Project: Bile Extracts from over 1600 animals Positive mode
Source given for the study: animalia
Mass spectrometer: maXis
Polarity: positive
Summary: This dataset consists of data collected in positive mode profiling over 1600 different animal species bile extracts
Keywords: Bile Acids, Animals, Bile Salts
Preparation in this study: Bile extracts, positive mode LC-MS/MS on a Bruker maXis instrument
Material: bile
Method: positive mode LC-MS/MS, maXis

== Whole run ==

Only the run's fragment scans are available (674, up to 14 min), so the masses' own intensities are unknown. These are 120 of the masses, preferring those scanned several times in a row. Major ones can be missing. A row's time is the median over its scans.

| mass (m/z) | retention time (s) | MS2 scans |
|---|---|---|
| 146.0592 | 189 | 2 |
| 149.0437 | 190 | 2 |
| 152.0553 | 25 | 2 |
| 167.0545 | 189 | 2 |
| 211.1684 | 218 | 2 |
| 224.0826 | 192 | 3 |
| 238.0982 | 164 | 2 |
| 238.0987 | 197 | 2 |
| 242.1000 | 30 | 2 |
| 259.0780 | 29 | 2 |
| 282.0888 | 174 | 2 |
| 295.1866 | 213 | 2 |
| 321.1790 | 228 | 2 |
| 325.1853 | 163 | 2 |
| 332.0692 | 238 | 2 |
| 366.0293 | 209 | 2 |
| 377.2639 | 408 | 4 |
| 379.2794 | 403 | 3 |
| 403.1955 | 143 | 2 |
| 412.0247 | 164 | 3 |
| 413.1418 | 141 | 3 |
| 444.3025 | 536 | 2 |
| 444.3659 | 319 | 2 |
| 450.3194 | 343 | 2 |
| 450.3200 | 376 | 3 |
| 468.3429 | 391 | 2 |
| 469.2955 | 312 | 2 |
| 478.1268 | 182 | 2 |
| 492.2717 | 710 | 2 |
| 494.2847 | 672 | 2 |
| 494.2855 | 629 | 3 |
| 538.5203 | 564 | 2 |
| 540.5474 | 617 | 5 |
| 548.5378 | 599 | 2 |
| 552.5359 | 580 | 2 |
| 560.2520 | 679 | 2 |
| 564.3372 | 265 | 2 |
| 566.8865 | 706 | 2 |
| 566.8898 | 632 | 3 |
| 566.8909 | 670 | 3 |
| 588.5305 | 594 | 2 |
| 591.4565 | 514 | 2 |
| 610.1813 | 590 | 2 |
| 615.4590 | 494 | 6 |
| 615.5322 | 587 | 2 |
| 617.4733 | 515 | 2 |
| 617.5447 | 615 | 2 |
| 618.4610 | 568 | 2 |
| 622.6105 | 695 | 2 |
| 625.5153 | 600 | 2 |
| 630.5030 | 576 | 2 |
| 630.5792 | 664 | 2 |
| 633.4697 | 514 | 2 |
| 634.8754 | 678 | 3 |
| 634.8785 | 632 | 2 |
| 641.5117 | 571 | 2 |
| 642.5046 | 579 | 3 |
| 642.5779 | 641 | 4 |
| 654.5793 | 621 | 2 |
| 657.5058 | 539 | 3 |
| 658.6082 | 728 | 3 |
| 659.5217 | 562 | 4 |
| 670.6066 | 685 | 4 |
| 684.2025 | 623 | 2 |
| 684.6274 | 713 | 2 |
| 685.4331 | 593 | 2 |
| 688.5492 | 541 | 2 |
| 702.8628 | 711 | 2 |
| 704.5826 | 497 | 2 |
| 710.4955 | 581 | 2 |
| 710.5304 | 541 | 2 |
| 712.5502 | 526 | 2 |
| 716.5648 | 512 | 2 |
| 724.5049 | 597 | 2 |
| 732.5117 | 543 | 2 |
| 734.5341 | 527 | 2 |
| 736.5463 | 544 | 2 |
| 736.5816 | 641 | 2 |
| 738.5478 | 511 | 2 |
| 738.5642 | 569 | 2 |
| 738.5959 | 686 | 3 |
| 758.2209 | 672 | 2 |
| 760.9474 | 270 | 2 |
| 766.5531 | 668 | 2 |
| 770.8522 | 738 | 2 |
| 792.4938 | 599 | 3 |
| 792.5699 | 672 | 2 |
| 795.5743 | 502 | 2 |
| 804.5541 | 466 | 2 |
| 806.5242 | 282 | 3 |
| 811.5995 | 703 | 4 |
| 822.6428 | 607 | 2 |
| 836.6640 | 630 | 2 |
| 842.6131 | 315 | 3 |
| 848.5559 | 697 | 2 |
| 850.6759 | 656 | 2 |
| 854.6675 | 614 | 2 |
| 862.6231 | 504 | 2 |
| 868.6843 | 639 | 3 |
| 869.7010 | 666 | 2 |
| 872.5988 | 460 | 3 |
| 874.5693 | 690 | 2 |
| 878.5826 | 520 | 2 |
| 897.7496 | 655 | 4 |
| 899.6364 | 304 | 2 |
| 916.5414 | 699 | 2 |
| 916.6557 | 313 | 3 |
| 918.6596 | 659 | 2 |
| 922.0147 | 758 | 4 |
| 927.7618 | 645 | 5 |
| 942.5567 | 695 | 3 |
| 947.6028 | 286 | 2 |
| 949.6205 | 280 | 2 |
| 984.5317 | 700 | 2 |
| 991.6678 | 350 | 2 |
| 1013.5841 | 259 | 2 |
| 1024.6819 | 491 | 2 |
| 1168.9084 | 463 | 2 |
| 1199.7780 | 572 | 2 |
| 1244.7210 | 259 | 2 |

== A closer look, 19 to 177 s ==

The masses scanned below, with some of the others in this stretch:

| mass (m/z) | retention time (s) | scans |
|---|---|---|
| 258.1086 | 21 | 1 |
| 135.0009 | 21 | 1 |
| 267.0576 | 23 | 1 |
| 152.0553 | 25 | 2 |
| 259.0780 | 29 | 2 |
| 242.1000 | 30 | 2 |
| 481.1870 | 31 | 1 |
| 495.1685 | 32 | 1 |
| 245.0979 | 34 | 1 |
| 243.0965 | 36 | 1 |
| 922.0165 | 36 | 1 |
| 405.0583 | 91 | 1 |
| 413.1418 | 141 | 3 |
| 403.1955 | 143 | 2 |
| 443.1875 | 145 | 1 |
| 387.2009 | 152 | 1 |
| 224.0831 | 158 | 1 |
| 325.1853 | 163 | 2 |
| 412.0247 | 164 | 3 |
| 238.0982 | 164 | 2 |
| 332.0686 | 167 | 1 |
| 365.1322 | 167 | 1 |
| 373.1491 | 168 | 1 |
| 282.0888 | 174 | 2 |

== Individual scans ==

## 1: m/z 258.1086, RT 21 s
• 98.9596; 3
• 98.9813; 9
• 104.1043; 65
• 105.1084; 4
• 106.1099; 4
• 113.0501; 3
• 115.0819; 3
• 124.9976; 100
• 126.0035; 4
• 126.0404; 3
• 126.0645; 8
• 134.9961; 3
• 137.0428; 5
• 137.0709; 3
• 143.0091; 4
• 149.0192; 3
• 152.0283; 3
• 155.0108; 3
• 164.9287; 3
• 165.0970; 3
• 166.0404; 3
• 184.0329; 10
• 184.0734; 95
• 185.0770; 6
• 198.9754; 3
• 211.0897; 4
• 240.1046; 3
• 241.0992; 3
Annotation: Composition C8H21NO6P+; not identified further. A better scan would help confirm this. Some main peaks are unassigned, so the spectrum may be mixed.

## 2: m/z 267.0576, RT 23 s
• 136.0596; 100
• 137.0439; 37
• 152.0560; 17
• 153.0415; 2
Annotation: Ranked ion formulas (unconfirmed): C9H12N2NaO6+ 0.12. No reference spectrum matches.

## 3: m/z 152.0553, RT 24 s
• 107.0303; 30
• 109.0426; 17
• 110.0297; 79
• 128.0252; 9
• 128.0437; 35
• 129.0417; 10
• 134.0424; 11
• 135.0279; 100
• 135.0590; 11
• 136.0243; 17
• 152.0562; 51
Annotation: Composition C5H6N5O+; not identified further. A better scan would help confirm this. Some main peaks are unassigned, so the spectrum may be mixed.

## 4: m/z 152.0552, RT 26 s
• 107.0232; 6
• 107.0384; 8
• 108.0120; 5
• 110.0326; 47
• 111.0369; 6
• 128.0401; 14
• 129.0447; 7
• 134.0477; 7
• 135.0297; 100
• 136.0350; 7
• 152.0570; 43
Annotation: Composition C5H6N5O+; not identified further. A better scan would help confirm this.
Peak assignments:
- 152.0570 C5H6N5O+ (precursor)
- 135.0297 C5H3N4O+ loss of NH3

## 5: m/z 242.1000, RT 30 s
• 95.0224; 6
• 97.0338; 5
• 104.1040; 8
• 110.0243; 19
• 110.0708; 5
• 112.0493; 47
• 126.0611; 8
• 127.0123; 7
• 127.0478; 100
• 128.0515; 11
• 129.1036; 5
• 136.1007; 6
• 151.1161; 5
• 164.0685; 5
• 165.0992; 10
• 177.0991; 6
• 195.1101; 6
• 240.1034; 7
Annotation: Low-mass fragments fit 112.0493 C4H6N3O+. Formula: undetermined. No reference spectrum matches.

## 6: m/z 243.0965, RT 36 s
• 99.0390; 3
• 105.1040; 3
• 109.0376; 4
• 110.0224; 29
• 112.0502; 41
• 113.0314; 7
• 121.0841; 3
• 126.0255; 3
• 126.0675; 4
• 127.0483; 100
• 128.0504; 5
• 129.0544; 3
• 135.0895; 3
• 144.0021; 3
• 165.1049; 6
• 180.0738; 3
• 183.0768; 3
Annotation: Composition C10H15N2O5+; not identified further.

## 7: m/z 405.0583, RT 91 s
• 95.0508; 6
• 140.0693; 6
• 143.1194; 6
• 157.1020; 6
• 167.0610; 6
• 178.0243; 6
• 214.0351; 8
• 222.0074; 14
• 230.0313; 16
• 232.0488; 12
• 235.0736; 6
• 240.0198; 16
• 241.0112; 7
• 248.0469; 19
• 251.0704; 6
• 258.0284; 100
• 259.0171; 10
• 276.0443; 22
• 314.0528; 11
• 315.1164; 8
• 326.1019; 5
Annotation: Ranked ion formulas (unconfirmed): C14H17N2O10S+ 0.34. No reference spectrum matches.

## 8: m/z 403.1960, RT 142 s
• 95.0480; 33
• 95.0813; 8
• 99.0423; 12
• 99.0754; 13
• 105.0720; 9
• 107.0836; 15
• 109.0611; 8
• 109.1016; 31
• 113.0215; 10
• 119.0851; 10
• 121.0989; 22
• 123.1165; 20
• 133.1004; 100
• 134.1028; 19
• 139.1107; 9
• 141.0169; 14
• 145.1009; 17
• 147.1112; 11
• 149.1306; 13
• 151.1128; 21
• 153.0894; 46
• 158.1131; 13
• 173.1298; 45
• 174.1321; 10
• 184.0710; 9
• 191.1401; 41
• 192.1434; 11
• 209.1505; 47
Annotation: Tentative composition C19H31O9+. This ion alone may not settle the call.

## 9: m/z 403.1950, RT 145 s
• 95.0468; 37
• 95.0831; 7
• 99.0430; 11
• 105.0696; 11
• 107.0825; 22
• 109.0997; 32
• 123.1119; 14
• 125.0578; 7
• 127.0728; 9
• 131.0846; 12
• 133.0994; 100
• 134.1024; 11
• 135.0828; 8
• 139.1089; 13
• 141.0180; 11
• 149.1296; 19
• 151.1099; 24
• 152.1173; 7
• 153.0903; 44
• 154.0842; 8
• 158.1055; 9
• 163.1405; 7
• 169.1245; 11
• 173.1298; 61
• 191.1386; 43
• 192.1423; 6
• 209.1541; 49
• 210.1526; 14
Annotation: Tentative composition C19H31O9+. This ion alone may not settle the call.
Peak assignments:
- 209.1541 C13H21O2+
- 153.0903 C9H13O2+
- 151.1099 C10H15O+
- 141.0180 C6H5O4+
- 133.0994 C10H13+
- 131.0846 C10H11+
- 109.0997 C8H13+
- 105.0696 C8H9+
- 99.0430 C5H7O2+

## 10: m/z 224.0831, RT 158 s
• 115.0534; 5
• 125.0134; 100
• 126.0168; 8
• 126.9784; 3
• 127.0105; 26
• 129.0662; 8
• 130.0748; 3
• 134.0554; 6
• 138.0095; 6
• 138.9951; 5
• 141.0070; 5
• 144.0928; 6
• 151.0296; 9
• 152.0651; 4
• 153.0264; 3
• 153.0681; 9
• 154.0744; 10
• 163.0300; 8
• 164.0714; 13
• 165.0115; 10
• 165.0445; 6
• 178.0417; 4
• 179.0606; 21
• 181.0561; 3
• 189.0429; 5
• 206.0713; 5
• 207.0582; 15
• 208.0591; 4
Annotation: Composition C12H15ClNO+; not identified further. A better scan would help confirm this. Some main peaks are unassigned, so the spectrum may be mixed.

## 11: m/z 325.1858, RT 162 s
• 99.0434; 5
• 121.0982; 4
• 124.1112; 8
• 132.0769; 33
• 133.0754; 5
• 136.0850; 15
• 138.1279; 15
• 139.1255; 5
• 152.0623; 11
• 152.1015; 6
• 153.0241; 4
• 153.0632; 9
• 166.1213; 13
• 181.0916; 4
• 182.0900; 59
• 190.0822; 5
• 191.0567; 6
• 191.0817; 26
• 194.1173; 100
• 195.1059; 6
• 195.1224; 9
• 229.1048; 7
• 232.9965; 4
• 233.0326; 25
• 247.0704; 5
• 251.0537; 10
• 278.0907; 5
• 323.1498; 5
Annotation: Low-mass fragments fit 138.1279 C9H16N+, 133.0754 C8H9N2+, 124.1112 C8H14N+. Formula: undetermined. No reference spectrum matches.

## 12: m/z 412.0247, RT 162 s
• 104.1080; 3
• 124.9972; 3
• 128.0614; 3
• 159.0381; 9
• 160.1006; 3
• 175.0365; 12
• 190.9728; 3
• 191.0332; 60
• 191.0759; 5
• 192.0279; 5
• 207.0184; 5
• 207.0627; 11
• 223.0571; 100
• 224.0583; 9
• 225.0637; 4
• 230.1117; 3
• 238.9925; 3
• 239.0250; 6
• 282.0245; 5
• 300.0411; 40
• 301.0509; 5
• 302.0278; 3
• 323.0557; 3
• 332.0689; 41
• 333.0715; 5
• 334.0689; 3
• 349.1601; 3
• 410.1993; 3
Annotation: Precursor loses SO3 to 332.0689. Ranked ion formulas (unconfirmed): C15H14N3O7S2+ 0.33. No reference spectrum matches.

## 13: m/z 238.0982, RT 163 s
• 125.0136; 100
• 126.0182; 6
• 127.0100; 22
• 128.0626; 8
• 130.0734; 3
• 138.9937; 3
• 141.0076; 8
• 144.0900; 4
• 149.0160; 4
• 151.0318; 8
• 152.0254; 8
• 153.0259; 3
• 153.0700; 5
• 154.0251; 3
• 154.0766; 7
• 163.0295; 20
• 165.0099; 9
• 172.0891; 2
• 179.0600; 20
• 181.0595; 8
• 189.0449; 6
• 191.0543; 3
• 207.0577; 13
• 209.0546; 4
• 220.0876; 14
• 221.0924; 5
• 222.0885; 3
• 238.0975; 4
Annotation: Likely Ketamine, CNC1(c2ccccc2Cl)CCCCC1=O (C13H16ClNO, [M+H]+). Likely class: Benzene and substituted derivatives.
Possible structures for C13H16ClNO [M+H]+ (probability):
- 0.84 Ketamine, CNC1(c2ccccc2Cl)CCCCC1=O
- 0.05 1-(2-chlorophenyl)-2-methyliminocyclohexan-1-ol, CN=C1CCCCC1(O)c1ccccc1Cl
- 0.11 other
Peak assignments:
- 238.0975 C13H17ClNO+ (precursor)
- 220.0876 C13H15ClN+ loss of H2O
- 207.0577 C12H12ClO+ loss of CH5N
- 189.0449 C12H10Cl+
- 165.0099 C9H6ClO+ loss of C4H11N
- 163.0295 C10H8Cl+ loss of C3H9NO
- 152.0254 C8H7ClN+ loss of C5H10O
- 125.0136 C7H6Cl+ chlorobenzyl

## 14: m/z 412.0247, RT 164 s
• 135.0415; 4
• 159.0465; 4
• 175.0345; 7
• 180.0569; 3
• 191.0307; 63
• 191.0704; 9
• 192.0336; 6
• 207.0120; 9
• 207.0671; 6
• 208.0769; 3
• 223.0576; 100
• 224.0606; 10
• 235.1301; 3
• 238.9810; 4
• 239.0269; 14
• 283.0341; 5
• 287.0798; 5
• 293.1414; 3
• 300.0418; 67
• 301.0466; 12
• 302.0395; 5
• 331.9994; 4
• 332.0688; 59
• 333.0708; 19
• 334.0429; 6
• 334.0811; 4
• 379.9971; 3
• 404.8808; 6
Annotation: Precursor loses SO3 to 332.0688. Ranked ion formulas (unconfirmed): C15H14N3O7S2+ 0.28. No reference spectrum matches.

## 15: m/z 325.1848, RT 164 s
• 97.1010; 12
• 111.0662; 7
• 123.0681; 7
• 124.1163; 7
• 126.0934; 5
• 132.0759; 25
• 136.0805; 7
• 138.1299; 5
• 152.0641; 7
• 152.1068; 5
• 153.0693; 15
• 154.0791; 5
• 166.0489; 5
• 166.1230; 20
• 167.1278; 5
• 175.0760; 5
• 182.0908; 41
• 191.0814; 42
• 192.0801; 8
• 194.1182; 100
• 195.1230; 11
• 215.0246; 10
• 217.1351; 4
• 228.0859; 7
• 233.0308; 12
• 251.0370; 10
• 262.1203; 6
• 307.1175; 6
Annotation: Low-mass fragments fit 166.1230 C10H16NO+, 97.1010 C7H13+. Formula: undetermined. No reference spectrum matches.

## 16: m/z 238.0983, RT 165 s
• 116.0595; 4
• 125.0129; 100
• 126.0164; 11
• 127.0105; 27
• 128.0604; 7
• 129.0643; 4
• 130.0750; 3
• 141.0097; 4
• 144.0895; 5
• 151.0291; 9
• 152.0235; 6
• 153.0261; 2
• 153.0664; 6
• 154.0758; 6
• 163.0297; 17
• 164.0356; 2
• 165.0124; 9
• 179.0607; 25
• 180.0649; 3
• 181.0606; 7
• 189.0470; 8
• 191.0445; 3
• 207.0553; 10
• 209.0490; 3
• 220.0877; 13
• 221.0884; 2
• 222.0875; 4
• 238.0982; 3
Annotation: Composition C13H17ClNO+; not identified further. A better scan would help confirm this. Some main peaks are unassigned, so the spectrum may be mixed.

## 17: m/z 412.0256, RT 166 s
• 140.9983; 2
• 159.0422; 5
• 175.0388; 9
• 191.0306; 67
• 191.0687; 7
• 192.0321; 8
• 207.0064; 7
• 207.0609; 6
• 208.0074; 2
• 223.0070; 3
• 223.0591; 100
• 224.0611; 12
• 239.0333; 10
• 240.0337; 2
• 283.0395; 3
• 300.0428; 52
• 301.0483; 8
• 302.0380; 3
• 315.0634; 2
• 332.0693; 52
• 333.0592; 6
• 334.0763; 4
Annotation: Precursor loses SO3 to 332.0693. Ranked ion formulas (unconfirmed): C15H14N3O7S2+ 0.39. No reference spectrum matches.

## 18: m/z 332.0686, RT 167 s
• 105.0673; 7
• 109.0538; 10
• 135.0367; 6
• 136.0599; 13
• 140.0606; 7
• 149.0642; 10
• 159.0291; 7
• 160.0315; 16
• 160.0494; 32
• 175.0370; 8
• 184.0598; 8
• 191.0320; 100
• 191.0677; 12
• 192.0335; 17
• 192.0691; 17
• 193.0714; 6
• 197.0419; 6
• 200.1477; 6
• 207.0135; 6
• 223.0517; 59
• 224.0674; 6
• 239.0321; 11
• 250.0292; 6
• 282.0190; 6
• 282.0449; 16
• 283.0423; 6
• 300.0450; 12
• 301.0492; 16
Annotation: Likely formula C15H13N3O4S ([M+H]+, ion C15H14N3O4S+). Likely class: Benzimidazoles. A better scan would help confirm this.
Possible structures for C15H13N3O4S [M+H]+ (probability):
- 0.12 COC(=O)Nc1nc2ccc(S(=O)c3ccc(O)cc3)cc2[nH]1
- 0.88 other
Peak assignments:
- 301.0492 C14H11N3O3S+•
- 223.0517 C10H11N2O2S+
- 197.0419 C13H9S+
- 191.0677 C9H9N3O2+•
- 184.0598 C8H10NO4+
- 160.0494 C8H6N3O+

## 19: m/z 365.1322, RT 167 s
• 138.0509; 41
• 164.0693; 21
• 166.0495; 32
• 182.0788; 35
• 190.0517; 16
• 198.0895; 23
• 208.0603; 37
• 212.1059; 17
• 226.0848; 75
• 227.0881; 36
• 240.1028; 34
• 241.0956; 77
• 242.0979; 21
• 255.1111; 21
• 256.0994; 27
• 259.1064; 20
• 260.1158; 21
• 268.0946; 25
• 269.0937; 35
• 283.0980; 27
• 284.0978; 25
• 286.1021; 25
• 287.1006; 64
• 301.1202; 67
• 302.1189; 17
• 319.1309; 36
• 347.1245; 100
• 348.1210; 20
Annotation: Reads as calcium adduct ion (CaC17H27NO3S+).

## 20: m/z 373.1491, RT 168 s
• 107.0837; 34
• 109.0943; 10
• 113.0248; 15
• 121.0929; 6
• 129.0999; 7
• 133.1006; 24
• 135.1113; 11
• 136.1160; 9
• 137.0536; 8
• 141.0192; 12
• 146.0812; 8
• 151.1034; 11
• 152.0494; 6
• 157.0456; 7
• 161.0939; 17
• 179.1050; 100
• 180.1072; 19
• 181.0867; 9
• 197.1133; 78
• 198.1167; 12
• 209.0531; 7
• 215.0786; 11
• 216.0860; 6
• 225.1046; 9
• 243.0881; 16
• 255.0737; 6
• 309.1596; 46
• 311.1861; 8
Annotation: Tentative composition C17H25O9+. A better scan would help confirm this. Some main peaks are unassigned, so the spectrum may be mixed.

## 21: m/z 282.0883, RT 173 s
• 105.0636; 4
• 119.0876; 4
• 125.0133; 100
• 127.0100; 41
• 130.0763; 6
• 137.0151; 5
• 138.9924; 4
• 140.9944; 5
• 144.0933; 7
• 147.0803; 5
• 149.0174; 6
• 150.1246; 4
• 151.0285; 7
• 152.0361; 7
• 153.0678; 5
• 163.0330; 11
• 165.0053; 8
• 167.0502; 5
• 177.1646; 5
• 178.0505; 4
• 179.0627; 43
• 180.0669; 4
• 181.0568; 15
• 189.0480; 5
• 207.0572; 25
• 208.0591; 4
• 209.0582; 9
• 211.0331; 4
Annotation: Composition C14H17ClNO3+; not identified further. Some main peaks are unassigned, so the spectrum may be mixed.

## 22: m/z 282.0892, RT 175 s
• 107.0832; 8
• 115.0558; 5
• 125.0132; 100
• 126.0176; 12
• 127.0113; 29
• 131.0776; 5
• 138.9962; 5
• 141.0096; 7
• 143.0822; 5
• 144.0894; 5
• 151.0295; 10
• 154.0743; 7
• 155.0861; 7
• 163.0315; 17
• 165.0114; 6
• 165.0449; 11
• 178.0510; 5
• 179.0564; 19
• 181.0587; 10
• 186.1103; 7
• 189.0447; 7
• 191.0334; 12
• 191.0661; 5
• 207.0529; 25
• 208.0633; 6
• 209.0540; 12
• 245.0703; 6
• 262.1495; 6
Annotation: Likely formula C14H16ClNO3 ([M+H]+, ion C14H17ClNO3+). Some main peaks are unassigned, so the spectrum may be mixed.

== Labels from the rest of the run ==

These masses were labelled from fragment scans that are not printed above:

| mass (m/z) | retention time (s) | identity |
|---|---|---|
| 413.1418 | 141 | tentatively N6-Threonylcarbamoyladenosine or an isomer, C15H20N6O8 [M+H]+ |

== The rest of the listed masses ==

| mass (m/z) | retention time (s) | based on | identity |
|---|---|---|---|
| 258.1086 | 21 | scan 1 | probably C8H21NO6P+ (the spectrum may be mixed) |
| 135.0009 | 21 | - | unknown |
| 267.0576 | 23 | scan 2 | unknown |
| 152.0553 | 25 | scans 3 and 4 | probably C5H6N5O+ (the spectrum may be mixed) |
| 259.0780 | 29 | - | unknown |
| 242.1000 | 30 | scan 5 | unknown |
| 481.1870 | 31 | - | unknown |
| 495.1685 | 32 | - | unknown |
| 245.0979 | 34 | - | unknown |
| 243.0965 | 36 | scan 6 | probably C10H15N2O5+ |
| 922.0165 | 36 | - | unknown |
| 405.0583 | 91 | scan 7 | unknown |
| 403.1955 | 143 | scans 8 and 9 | tentatively C19H31O9+ |
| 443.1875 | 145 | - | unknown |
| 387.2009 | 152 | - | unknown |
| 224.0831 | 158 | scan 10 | probably C12H15ClNO+ (the spectrum may be mixed) |
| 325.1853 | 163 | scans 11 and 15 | unknown |
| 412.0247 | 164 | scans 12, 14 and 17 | unknown |
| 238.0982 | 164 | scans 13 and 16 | likely Ketamine, C13H16ClNO [M+H]+ |
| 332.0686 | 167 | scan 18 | probably C15H13N3O4S [M+H]+ |
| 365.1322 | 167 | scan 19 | probably a calcium adduct ion |
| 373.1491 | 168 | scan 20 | tentatively C17H25O9+ (the spectrum may be mixed) |
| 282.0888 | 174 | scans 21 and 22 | probably C14H16ClNO3 [M+H]+ (the spectrum may be mixed) |